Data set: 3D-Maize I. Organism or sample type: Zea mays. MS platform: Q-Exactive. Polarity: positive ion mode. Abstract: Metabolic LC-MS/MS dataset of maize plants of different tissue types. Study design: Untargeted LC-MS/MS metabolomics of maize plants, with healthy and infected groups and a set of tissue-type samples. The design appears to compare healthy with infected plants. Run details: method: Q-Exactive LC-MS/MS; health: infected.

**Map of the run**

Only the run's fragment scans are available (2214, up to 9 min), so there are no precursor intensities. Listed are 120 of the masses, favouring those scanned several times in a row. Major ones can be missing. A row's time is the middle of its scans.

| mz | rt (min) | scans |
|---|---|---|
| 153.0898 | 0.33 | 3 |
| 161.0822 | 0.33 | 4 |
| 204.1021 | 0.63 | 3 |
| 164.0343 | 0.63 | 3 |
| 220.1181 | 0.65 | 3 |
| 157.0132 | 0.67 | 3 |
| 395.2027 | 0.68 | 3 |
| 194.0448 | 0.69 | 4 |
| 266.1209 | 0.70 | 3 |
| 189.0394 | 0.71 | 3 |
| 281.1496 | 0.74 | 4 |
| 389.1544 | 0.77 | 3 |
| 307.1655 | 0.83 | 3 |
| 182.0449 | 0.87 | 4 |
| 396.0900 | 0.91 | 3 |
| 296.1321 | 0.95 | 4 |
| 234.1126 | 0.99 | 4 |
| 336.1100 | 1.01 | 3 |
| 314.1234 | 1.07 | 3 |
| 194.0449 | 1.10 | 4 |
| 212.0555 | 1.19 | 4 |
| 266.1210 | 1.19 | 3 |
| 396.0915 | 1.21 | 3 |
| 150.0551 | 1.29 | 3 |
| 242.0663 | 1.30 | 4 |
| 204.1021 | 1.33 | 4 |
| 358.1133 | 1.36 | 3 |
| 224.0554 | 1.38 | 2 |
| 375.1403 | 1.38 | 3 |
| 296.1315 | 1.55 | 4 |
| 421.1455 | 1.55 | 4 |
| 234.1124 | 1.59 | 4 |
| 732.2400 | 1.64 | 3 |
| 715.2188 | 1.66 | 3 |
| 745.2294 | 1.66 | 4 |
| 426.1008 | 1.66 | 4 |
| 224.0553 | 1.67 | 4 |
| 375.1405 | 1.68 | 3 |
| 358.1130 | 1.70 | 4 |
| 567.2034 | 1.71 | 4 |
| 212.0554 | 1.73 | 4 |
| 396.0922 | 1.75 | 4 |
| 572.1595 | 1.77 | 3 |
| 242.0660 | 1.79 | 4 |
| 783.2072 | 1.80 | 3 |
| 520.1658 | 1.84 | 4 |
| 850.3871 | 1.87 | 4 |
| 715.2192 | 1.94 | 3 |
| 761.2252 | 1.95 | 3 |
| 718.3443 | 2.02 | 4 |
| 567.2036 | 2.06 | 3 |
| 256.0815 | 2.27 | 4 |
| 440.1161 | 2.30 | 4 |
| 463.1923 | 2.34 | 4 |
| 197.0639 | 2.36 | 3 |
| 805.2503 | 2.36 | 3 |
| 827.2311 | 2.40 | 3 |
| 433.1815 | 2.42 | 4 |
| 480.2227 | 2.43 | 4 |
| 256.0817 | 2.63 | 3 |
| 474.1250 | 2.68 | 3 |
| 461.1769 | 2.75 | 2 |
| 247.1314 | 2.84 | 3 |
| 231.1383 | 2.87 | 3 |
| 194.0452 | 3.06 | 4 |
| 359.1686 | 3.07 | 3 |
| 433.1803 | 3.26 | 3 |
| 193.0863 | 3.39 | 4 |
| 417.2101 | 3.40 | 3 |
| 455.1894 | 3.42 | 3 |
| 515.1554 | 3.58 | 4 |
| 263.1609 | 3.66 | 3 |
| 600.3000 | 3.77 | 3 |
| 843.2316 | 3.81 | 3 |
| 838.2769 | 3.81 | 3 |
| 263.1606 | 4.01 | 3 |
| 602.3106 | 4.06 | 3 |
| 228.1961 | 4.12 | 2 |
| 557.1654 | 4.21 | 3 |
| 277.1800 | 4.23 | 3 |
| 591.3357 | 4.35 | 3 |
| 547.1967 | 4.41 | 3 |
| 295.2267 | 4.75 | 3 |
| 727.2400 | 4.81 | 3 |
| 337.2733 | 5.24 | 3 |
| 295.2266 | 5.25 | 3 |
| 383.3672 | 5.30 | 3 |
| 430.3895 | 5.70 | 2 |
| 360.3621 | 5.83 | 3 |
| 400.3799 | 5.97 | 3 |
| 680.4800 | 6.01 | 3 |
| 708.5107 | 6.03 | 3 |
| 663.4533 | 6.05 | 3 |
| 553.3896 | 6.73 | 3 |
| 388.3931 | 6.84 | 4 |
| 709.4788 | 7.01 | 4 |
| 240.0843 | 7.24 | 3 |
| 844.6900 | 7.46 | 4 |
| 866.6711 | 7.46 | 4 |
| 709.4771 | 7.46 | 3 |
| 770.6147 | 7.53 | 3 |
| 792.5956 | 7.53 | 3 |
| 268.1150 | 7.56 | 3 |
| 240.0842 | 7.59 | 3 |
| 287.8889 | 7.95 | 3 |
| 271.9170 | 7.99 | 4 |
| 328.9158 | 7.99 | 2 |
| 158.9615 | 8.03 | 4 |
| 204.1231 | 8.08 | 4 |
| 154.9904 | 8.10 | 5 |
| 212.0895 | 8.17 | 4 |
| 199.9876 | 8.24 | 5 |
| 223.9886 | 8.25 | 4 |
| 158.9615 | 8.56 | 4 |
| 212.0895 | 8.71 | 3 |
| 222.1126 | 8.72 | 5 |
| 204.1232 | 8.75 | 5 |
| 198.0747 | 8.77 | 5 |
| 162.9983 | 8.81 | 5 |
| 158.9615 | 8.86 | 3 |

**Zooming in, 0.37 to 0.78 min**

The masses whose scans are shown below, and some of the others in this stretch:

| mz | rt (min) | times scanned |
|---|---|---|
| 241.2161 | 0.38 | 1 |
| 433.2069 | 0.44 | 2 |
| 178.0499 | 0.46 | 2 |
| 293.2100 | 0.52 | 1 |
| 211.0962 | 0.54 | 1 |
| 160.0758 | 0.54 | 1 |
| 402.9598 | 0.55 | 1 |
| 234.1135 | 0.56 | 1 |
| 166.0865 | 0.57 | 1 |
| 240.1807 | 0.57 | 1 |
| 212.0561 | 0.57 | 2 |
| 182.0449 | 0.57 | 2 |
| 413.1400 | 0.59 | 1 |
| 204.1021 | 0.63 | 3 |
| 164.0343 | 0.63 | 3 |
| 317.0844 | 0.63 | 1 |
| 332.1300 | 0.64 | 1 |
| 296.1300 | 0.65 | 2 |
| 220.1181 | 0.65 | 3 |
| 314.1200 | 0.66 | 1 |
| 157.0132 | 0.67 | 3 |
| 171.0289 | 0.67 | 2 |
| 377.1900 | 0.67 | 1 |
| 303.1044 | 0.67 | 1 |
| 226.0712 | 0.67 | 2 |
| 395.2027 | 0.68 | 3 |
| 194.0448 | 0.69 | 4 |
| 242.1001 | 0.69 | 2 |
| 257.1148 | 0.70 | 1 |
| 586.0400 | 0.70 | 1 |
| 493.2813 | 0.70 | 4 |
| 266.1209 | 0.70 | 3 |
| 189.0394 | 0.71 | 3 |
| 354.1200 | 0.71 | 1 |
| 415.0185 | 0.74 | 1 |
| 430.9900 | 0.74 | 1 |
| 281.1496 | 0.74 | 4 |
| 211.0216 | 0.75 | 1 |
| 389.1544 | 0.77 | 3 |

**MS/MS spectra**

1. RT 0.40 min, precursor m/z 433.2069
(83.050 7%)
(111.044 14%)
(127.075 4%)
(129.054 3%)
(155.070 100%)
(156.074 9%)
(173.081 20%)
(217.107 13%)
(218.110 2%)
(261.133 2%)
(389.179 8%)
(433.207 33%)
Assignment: [M+H]+ of C20H32O10; best candidate, uncertain: 1,4,7,14,17,20-hexaoxacyclohexacosane-8,13,21,26-tetrone, O=C1CCCCC(=O)OCCOCCOC(=O)CCCCC(=O)OCCOCCO1. Confidence 0.67.
Chance of each structure for C20H32O10 [M+H]+: 1,4,7,14,17,20-hexaoxacyclohexacosane-8,13,21,26-tetrone, O=C1CCCCC(=O)OCCOCCOC(=O)CCCCC(=O)OCCOCCO1 67%; other 33%
Peak formulas, by exact mass: 83.050 C5H7O+; 111.044 C6H7O2+; 155.070 C8H11O3+; 173.081 C8H13O4+; 217.107 C10H17O5+; 433.207 C20H33O10+ (precursor)

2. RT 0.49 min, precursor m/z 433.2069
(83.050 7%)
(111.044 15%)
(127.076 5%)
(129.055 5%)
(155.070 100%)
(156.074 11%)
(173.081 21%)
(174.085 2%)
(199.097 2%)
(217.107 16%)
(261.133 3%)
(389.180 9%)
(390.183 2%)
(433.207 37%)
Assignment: [M+H]+ of C20H32O10; best candidate, uncertain: 1,4,7,14,17,20-hexaoxacyclohexacosane-8,13,21,26-tetrone, O=C1CCCCC(=O)OCCOCCOC(=O)CCCCC(=O)OCCOCCO1. Confidence 0.67. Likely class: Carboxylic acids and derivatives.
Chance of each structure for C20H32O10 [M+H]+: 1,4,7,14,17,20-hexaoxacyclohexacosane-8,13,21,26-tetrone, O=C1CCCCC(=O)OCCOCCOC(=O)CCCCC(=O)OCCOCCO1 67%; other 33%
Peak formulas, by exact mass: 83.050 C5H7O+; 111.044 C6H7O2+; 127.076 C7H11O2+; 129.055 C6H9O3+; 155.070 C8H11O3+; 173.081 C8H13O4+; 217.107 C10H17O5+; 389.180 C18H29O9+ loss of C2H4O; 433.207 C20H33O10+ (precursor)

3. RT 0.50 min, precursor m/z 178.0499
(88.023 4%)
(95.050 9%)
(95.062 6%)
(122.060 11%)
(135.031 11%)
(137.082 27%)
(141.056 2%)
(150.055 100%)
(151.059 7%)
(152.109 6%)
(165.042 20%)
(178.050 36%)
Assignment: Tentative composition C9H8NO3+. Possibly formed in the source. Confidence 0.89.
Peak formulas, by exact mass: 95.050 C6H7O+ loss of C3HNO2; 122.060 C7H8NO+ loss of C2O2; 135.031 C7H5NO2+•; 150.055 C8H8NO2+ loss of CO; 165.042 C8H7NO3+•; 178.050 C9H8NO3+ (precursor)

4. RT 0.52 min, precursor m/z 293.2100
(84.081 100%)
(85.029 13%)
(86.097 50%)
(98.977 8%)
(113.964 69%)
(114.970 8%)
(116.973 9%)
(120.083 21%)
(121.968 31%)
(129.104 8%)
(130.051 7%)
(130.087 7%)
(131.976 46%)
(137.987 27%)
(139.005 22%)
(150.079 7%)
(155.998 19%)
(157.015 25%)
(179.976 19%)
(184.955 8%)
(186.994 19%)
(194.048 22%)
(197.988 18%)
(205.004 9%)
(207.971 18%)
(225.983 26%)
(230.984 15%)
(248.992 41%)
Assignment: Small ions: 86.097 C5H12N+, 84.081 C5H10N+. No formula scored well. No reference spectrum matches.

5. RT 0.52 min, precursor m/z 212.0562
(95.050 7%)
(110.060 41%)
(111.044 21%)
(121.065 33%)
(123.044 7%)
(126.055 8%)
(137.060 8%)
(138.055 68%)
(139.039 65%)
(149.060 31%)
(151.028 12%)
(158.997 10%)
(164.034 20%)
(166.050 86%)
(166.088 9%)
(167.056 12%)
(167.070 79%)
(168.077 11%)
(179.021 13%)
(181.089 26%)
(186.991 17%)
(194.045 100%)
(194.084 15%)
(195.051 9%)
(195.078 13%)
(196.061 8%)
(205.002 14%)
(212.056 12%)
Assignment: C9H10NO5+; most likely C9H9NO5 as [M+H]+. No structure assigned. Confidence 0.76.
Chance of each structure for C9H9NO5 [M+H]+: DIMBOA, COc1ccc2c(c1)OC(O)C(=O)N2O 25%; other 75%
Peak formulas, by exact mass: 95.050 C6H7O+ loss of C3H3NO4; 110.060 C6H8NO+ loss of C3H2O4; 111.044 C6H7O2+ loss of C3H3NO3; 121.065 C8H9O+ loss of CHNO4; 123.044 C7H7O2+ loss of C2H3NO3; 126.055 C6H8NO2+ loss of C3H2O3; 137.060 C8H9O2+ loss of CHNO3; 138.055 C7H8NO2+ loss of C2H2O3; 139.039 C7H7O3+ loss of C2H3NO2; 164.034 C8H6NO3+ loss of CH4O2; 166.050 C8H8NO3+ loss of CH2O2; 179.021 C8H5NO4+•; 194.045 C9H8NO4+ loss of H2O; 212.056 C9H10NO5+ (precursor)

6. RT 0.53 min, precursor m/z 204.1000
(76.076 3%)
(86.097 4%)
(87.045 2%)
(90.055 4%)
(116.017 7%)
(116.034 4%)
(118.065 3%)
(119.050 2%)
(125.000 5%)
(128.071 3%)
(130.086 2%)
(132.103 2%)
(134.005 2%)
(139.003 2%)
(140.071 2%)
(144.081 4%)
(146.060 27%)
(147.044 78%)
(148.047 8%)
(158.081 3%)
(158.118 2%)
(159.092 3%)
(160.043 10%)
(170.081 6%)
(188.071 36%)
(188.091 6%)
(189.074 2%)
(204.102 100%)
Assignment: Small ions: 144.081 C10H10N+, 90.055 C3H8NO2+, 86.097 C5H12N+. No formula scored well. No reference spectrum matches.

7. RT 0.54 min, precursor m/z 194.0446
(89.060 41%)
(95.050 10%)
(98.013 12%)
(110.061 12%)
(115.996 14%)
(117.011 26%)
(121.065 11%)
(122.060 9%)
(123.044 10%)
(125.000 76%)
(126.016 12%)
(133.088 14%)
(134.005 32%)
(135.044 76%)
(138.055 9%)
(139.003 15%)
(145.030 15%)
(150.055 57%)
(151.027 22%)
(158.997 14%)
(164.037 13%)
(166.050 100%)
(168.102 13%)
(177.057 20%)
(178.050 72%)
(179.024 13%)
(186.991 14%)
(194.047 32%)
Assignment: Ion formula C9H8NO4+; adduct and structure open.

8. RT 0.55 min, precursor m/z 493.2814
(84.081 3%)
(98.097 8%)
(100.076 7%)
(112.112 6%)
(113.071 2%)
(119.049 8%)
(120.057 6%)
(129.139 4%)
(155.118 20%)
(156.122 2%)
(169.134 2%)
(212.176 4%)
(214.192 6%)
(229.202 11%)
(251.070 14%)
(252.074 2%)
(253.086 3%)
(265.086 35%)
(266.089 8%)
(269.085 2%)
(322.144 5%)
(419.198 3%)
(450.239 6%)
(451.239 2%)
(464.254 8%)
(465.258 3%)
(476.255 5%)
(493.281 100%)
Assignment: [M+H]+ of C28H36N4O4; a weak lead is O=C1C2c3cc(ccc3OC2c2ccc(O)cc2)C2CC(O)=NCCCN1CCCCNCCCN2 or something close to it. Confidence 0.52. Likely class: 2-arylbenzofuran flavonoids.
Chance of each structure for C28H36N4O4 [M+H]+: O=C1C2c3cc(ccc3OC2c2ccc(O)cc2)C2CC(O)=NCCCN1CCCCNCCCN2 35%; O=C1CC2NCCCNCCCCN(CCCN1)C(=O)C=Cc1ccc(O)c(c1)Oc1ccc2cc1 12%; O=C1CC2NCCCNCCCCN(CCCN1)C(=O)C1c3c(cccc32)OC1c1ccc(O)cc1 11%; O=C1CC2NCCCCNCCCN(CCCN1)C(=O)C1c3cc2ccc3OC1c1ccc(O)cc1 6%; other 36%
Peak formulas, by exact mass: 84.081 C5H10N+; 98.097 C6H12N+; 100.076 C5H10NO+; 112.112 C7H14N+; 113.071 C5H9N2O+; 119.049 C8H7O+; 120.057 C8H8O+•; 129.139 C7H17N2+; 155.118 C8H15N2O+; 169.134 C9H17N2O+; 212.176 C11H22N3O+; 214.192 C11H24N3O+; 229.202 C11H25N4O+; 251.070 C16H11O3+; 253.086 C16H13O3+; 265.086 C17H13O3+; 322.144 C20H20NO3+ loss of C8H17N3O; 419.198 C25H27N2O4+ loss of C3H10N2; 450.239 C26H32N3O4+ loss of C2H5N; 464.254 C27H34N3O4+ loss of CH3N; 476.255 C28H34N3O4+ loss of NH3; 493.281 C28H37N4O4+ (precursor)

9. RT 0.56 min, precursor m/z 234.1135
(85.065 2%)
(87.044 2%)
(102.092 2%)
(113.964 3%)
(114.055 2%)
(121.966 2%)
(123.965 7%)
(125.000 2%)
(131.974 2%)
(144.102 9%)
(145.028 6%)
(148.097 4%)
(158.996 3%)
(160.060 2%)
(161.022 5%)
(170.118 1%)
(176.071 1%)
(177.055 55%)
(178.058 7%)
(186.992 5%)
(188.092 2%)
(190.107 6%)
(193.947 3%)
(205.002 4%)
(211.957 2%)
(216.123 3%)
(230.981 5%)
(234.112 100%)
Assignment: Candidate ion formulas, none certain: C13H16NO3+, score 0.28. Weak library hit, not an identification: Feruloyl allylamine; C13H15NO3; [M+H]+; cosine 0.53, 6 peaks.

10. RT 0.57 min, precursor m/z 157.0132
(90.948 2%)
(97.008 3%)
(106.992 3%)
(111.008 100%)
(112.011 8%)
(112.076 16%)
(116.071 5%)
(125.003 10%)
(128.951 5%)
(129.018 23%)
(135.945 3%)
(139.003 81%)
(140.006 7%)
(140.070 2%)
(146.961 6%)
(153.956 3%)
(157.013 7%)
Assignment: Ion formula C6H5O5+; adduct and structure open. This scan alone may not settle the call. Confidence 0.98.
Peak formulas, by exact mass: 111.008 C5H3O3+ loss of CH2O2; 129.018 C5H5O4+ loss of CO; 157.013 C6H5O5+ (precursor)

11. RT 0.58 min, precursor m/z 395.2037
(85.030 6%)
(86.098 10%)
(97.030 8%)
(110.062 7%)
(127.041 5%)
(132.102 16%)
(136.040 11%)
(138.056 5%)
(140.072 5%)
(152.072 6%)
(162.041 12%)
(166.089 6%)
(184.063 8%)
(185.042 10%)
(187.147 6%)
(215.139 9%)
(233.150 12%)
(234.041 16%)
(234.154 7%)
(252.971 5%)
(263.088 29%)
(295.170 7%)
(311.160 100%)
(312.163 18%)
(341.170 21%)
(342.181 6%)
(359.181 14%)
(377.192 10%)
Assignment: C16H31N2O9+; most likely C16H30N2O9 as [M+H]+. No structure assigned. Confidence 0.85. Likely class: Carboxylic acids and derivatives.
Peak formulas, by exact mass: 132.102 C6H14NO2+; 136.040 C7H6NO2+; 138.056 C7H8NO2+; 140.072 C7H10NO2+; 162.041 C5H8NO5+; 215.139 C10H19N2O3+ loss of C6H12O6; 233.150 C10H21N2O4+ loss of C6H10O5; 263.088 C9H15N2O7+ loss of C7H16O2; 311.160 C15H23N2O5+; 359.181 C16H27N2O7+ loss of 2 H2O; 377.192 C16H29N2O8+ loss of H2O

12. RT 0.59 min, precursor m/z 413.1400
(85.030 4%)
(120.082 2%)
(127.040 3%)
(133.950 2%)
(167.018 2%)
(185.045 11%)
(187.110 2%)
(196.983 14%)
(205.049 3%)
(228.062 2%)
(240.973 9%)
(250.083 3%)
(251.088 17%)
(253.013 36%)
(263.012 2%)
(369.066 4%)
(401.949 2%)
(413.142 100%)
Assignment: Tentative composition C17H26NaO10+. This scan alone may not settle the call.

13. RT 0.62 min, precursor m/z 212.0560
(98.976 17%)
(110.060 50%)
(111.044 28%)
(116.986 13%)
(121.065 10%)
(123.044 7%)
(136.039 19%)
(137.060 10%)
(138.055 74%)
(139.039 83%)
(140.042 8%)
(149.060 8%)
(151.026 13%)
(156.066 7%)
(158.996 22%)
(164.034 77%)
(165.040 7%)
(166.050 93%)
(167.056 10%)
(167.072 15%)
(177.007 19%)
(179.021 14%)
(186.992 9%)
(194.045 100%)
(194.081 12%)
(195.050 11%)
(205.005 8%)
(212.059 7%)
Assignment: Tentative composition C9H10NO5+. This scan alone may not settle the call. Confidence 0.77.
Peak formulas, by exact mass: 110.060 C6H8NO+ loss of C3H2O4; 111.044 C6H7O2+ loss of C3H3NO3; 121.065 C8H9O+ loss of CHNO4; 123.044 C7H7O2+ loss of C2H3NO3; 136.039 C7H6NO2+ loss of C2H4O3; 137.060 C8H9O2+ loss of CHNO3; 138.055 C7H8NO2+ loss of C2H2O3; 139.039 C7H7O3+ loss of C2H3NO2; 151.026 C7H5NO3+•; 156.066 C7H10NO3+ loss of C2O2; 164.034 C8H6NO3+ loss of CH4O2; 166.050 C8H8NO3+ loss of CH2O2; 179.021 C8H5NO4+•; 194.045 C9H8NO4+ loss of H2O

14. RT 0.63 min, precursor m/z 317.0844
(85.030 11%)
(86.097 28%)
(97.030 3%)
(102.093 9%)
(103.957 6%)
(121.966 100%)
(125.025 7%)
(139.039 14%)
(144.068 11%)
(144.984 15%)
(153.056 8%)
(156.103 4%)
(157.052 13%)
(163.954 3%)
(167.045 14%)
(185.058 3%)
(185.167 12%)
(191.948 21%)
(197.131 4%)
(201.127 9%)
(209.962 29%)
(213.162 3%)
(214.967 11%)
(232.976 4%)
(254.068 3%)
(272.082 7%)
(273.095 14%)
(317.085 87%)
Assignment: Neutral losses: CO2 to 273.095. Small ions: 139.039 C7H7O3+, 86.097 C5H12N+. No formula scored well. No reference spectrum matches.

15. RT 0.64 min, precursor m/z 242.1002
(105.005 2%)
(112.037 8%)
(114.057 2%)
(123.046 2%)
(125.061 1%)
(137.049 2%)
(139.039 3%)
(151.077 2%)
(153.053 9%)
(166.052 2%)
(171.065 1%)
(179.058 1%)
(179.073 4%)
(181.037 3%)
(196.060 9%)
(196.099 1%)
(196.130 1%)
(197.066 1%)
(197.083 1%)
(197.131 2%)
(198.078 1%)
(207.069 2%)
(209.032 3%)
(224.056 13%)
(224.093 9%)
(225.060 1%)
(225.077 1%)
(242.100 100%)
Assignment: Ion formula C9H17NNaO5+; adduct and structure open. This ion alone may not settle the call.

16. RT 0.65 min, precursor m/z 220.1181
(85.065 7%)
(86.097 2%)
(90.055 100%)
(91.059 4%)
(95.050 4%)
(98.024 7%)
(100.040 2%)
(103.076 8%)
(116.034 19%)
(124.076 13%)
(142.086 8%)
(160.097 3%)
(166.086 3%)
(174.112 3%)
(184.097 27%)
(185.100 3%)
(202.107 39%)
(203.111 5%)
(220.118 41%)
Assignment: C9H17NO5, seen as [M+H]+. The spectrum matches pantothenic acid, CC(C)(CO)C(O)C(=O)NCCC(=O)O (MSI level 2). Isomers are not excluded.
Peak formulas, by exact mass: 85.065 C5H9O+ loss of C4H9NO4; 86.097 C5H12N+ loss of C4H6O5; 90.055 C3H8NO2+ loss of C6H10O3; 95.050 C6H7O+; 98.024 C4H4NO2+; 100.040 C4H6NO2+ loss of C5H12O3; 103.076 C5H11O2+ (piece *C(O)C(C)(C)CO); 116.034 C4H6NO3+ (piece *C(=O)NCCC(=O)O); 124.076 C7H10NO+; 142.086 C7H12NO2+ loss of C2H6O3; 160.097 C7H14NO3+ (piece *CNC(=O)C(O)C(C)(C)CO); 166.086 C9H12NO2+ loss of 3 H2O; 174.112 C8H16NO3+ loss of CH2O2; 184.097 C9H14NO3+ loss of 2 H2O; 202.107 C9H16NO4+ loss of H2O; 220.118 C9H18NO5+ (precursor)

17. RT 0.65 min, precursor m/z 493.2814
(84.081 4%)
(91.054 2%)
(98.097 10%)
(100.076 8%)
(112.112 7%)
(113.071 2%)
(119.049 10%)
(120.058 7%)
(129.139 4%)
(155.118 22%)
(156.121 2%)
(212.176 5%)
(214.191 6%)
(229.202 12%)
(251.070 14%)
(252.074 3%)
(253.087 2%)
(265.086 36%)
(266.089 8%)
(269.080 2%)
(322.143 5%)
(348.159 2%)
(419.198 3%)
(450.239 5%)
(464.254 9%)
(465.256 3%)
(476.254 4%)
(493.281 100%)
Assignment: [M+H]+ of C28H36N4O4; a weak lead is O=C1C2c3cc(ccc3OC2c2ccc(O)cc2)C2CC(O)=NCCCN1CCCCNCCCN2 or something close to it. Confidence 0.52.
Chance of each structure for C28H36N4O4 [M+H]+: O=C1C2c3cc(ccc3OC2c2ccc(O)cc2)C2CC(O)=NCCCN1CCCCNCCCN2 35%; O=C1CC2NCCCNCCCCN(CCCN1)C(=O)C=Cc1ccc(O)c(c1)Oc1ccc2cc1 12%; O=C1CC2NCCCNCCCCN(CCCN1)C(=O)C1c3c(cccc32)OC1c1ccc(O)cc1 11%; O=C1CC2NCCCCNCCCN(CCCN1)C(=O)C1c3cc2ccc3OC1c1ccc(O)cc1 6%; other 36%
Peak formulas, by exact mass: 84.081 C5H10N+; 91.054 C7H7+; 98.097 C6H12N+; 100.076 C5H10NO+; 112.112 C7H14N+; 113.071 C5H9N2O+; 119.049 C8H7O+; 120.058 C8H8O+•; 129.139 C7H17N2+; 155.118 C8H15N2O+; 212.176 C11H22N3O+; 214.191 C11H24N3O+; 229.202 C11H25N4O+; 251.070 C16H11O3+; 253.087 C16H13O3+; 265.086 C17H13O3+; 322.143 C20H20NO3+ loss of C8H17N3O; 419.198 C25H27N2O4+ loss of C3H10N2; 450.239 C26H32N3O4+ loss of C2H5N; 464.254 C27H34N3O4+ loss of CH3N; 476.254 C28H34N3O4+ loss of NH3; 493.281 C28H37N4O4+ (precursor)

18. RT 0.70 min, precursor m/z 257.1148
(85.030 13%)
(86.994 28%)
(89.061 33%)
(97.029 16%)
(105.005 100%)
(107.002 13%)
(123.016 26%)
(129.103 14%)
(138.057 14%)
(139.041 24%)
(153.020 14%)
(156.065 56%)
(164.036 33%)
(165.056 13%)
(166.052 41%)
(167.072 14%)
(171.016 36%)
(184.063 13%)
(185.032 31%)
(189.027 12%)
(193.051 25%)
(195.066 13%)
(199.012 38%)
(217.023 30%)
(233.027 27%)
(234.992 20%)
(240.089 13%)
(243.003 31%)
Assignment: Neutral losses: NH3 to 240.089, C3H9NO2 to 166.052. Small ions: 129.103 C6H13N2O+. No formula scored well. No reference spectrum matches.

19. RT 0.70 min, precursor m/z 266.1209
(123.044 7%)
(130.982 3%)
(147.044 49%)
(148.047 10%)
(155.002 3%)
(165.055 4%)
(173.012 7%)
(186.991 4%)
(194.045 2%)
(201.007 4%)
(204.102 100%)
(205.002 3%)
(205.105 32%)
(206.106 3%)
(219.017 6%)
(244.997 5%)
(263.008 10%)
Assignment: Candidate ion formulas, none certain: C14H20NO2S+, score 0.63. Top candidate: [M+H]+ of C14H19NO2S. If C14H20NO2S+: peaks explained: 204.102 C12H14NO2+, 147.044 C9H7O2+, 123.044 C7H7O2+. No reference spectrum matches.

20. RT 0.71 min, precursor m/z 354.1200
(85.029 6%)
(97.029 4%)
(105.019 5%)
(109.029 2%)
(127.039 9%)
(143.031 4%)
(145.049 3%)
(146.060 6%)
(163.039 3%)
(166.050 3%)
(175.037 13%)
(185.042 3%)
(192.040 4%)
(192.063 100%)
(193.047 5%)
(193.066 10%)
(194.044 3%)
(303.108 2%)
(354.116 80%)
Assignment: Small ions: 127.039 C6H7O3+, 85.029 C4H5O2+. No formula scored well. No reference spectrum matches.

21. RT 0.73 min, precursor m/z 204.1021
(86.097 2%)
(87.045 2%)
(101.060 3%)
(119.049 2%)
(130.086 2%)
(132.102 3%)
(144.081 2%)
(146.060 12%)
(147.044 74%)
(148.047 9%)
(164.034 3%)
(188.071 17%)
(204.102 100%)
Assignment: [M+H]+ of C12H13NO2; a weak lead is N-cyclopropyl-3-(4-hydroxyphenyl)prop-2-enamide, O=C(C=Cc1ccc(O)cc1)NC1CC1 or something close to it. Confidence 0.51.
Chance of each structure for C12H13NO2 [M+H]+: N-cyclopropyl-3-(4-hydroxyphenyl)prop-2-enamide, O=C(C=Cc1ccc(O)cc1)NC1CC1 42%; 3-(4-hydroxyphenyl)-N-prop-2-enylprop-2-enamide, C=CCNC(=O)C=Cc1ccc(O)cc1 23%; other 35%
Peak formulas, by exact mass: 101.060 C5H9O2+ loss of C7H5N; 146.060 C9H8NO+ loss of C3H6O; 147.044 C9H7O2+ loss of C3H7N; 188.071 C11H10NO2+ loss of CH4; 204.102 C12H14NO2+ (precursor)

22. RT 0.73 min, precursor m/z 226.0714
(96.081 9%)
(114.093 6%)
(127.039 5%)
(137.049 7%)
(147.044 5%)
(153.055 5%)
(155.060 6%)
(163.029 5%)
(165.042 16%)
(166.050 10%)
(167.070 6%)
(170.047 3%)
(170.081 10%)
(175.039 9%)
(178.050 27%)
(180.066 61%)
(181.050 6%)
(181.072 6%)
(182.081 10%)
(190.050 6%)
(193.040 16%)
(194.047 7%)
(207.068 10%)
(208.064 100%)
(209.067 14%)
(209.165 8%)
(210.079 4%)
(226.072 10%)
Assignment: C10H12NO5+; most likely C10H11NO5 as [M+H]+. No structure assigned.

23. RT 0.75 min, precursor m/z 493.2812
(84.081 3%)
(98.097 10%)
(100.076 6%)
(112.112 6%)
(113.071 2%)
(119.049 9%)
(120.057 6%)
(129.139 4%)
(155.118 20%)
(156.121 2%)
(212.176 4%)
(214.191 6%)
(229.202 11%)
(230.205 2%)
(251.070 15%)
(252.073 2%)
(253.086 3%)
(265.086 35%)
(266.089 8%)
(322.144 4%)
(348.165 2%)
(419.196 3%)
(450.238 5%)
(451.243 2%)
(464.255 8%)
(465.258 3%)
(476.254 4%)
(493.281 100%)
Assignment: [M+H]+ of C28H36N4O4; a weak lead is O=C1C2c3cc(ccc3OC2c2ccc(O)cc2)C2CC(O)=NCCCN1CCCCNCCCN2 or something close to it. Confidence 0.52.
Chance of each structure for C28H36N4O4 [M+H]+: O=C1C2c3cc(ccc3OC2c2ccc(O)cc2)C2CC(O)=NCCCN1CCCCNCCCN2 35%; O=C1CC2NCCCNCCCCN(CCCN1)C(=O)C=Cc1ccc(O)c(c1)Oc1ccc2cc1 12%; O=C1CC2NCCCNCCCCN(CCCN1)C(=O)C1c3c(cccc32)OC1c1ccc(O)cc1 11%; O=C1CC2NCCCCNCCCN(CCCN1)C(=O)C1c3cc2ccc3OC1c1ccc(O)cc1 6%; other 36%
Peak formulas, by exact mass: 84.081 C5H10N+; 98.097 C6H12N+; 100.076 C5H10NO+; 112.112 C7H14N+; 113.071 C5H9N2O+; 119.049 C8H7O+; 120.057 C8H8O+•; 129.139 C7H17N2+; 155.118 C8H15N2O+; 212.176 C11H22N3O+; 214.191 C11H24N3O+; 229.202 C11H25N4O+; 251.070 C16H11O3+; 253.086 C16H13O3+; 265.086 C17H13O3+; 322.144 C20H20NO3+ loss of C8H17N3O; 419.196 C25H27N2O4+ loss of C3H10N2; 450.238 C26H32N3O4+ loss of C2H5N; 464.255 C27H34N3O4+ loss of CH3N; 476.254 C28H34N3O4+ loss of NH3; 493.281 C28H37N4O4+ (precursor)

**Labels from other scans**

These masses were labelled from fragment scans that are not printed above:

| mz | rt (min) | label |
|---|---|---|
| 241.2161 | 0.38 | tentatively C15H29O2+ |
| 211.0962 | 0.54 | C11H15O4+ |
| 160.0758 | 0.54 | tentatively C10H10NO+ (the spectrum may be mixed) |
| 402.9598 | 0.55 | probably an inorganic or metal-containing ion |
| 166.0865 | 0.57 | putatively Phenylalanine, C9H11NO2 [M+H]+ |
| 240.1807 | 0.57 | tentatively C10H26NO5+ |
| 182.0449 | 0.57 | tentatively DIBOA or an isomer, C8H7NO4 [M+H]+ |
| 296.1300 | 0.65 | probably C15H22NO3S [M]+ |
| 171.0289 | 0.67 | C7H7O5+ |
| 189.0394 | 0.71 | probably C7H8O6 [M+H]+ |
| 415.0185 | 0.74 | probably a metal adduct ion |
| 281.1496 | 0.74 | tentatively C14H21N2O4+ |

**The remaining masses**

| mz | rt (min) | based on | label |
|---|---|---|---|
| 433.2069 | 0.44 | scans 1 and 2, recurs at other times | tentatively 1,4,7,14,17,20-hexaoxacyclohexacosane-8,13,21,26-tetrone, C20H32O10 [M+H]+, usually a lab contaminant (perhaps background, or a peak's tail) |
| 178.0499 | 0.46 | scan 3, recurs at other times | tentatively C9H8NO3+ (perhaps background, or a peak's tail) |
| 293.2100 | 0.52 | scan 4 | unknown |
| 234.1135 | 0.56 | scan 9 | unknown |
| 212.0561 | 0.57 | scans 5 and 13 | probably C9H9NO5 [M+H]+ |
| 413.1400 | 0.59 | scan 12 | tentatively C17H26NaO10+ |
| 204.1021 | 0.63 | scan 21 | tentatively N-cyclopropyl-3-(4-hydroxyphenyl)prop-2-enamide or an isomer, C12H13NO2 [M+H]+ |
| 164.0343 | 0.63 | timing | probably [M+H-H2O]+ of the molecule that gives 182.0449 (tentatively DIBOA or an isomer) |
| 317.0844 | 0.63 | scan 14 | unknown |
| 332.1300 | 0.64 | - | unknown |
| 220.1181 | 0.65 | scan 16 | putatively pantothenic acid, C9H17NO5 [M+H]+ |
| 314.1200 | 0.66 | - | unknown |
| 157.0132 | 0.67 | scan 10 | probably C6H5O5+ |
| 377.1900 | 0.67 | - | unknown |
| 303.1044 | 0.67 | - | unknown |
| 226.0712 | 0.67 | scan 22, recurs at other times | probably C10H11NO5 [M+H]+ (perhaps background, or a peak's tail) |
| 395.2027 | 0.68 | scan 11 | probably C16H30N2O9 [M+H]+ |
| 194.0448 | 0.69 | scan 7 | probably C9H8NO4+ |
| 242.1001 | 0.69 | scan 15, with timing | probably [M+Na]+ of the molecule that gives 220.1181 (putatively pantothenic acid) |
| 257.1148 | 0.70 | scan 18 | unknown |
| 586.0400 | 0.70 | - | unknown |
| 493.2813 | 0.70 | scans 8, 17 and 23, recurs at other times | tentatively O=C1C2c3cc(ccc3OC2c2ccc(O)cc2)C2CC(O)=NCCCN1CCCCNCCCN2 or an isomer, C28H36N4O4 [M+H]+ (perhaps background, or a peak's tail) |
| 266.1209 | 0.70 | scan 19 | unknown |
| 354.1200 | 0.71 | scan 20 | unknown |
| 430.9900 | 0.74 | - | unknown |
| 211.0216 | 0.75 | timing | probably [M+Na]+ of the molecule that gives 189.0394 (C7H8O6) |
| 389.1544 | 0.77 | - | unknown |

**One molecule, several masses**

- At 0.57 min, 2 masses probably come from one molecule, tentatively DIBOA or an isomer (C8H7NO4): 182.0449 [M+H]+ and 164.0343 [M+H-H2O]+.
- At 0.65 min, 2 masses probably come from one molecule, putatively pantothenic acid (C9H17NO5): 220.1181 [M+H]+ and 242.1001 [M+Na]+.
- At 0.71 min, 2 masses probably come from one molecule, C7H8O6: 189.0394 [M+H]+ and 211.0216 [M+Na]+.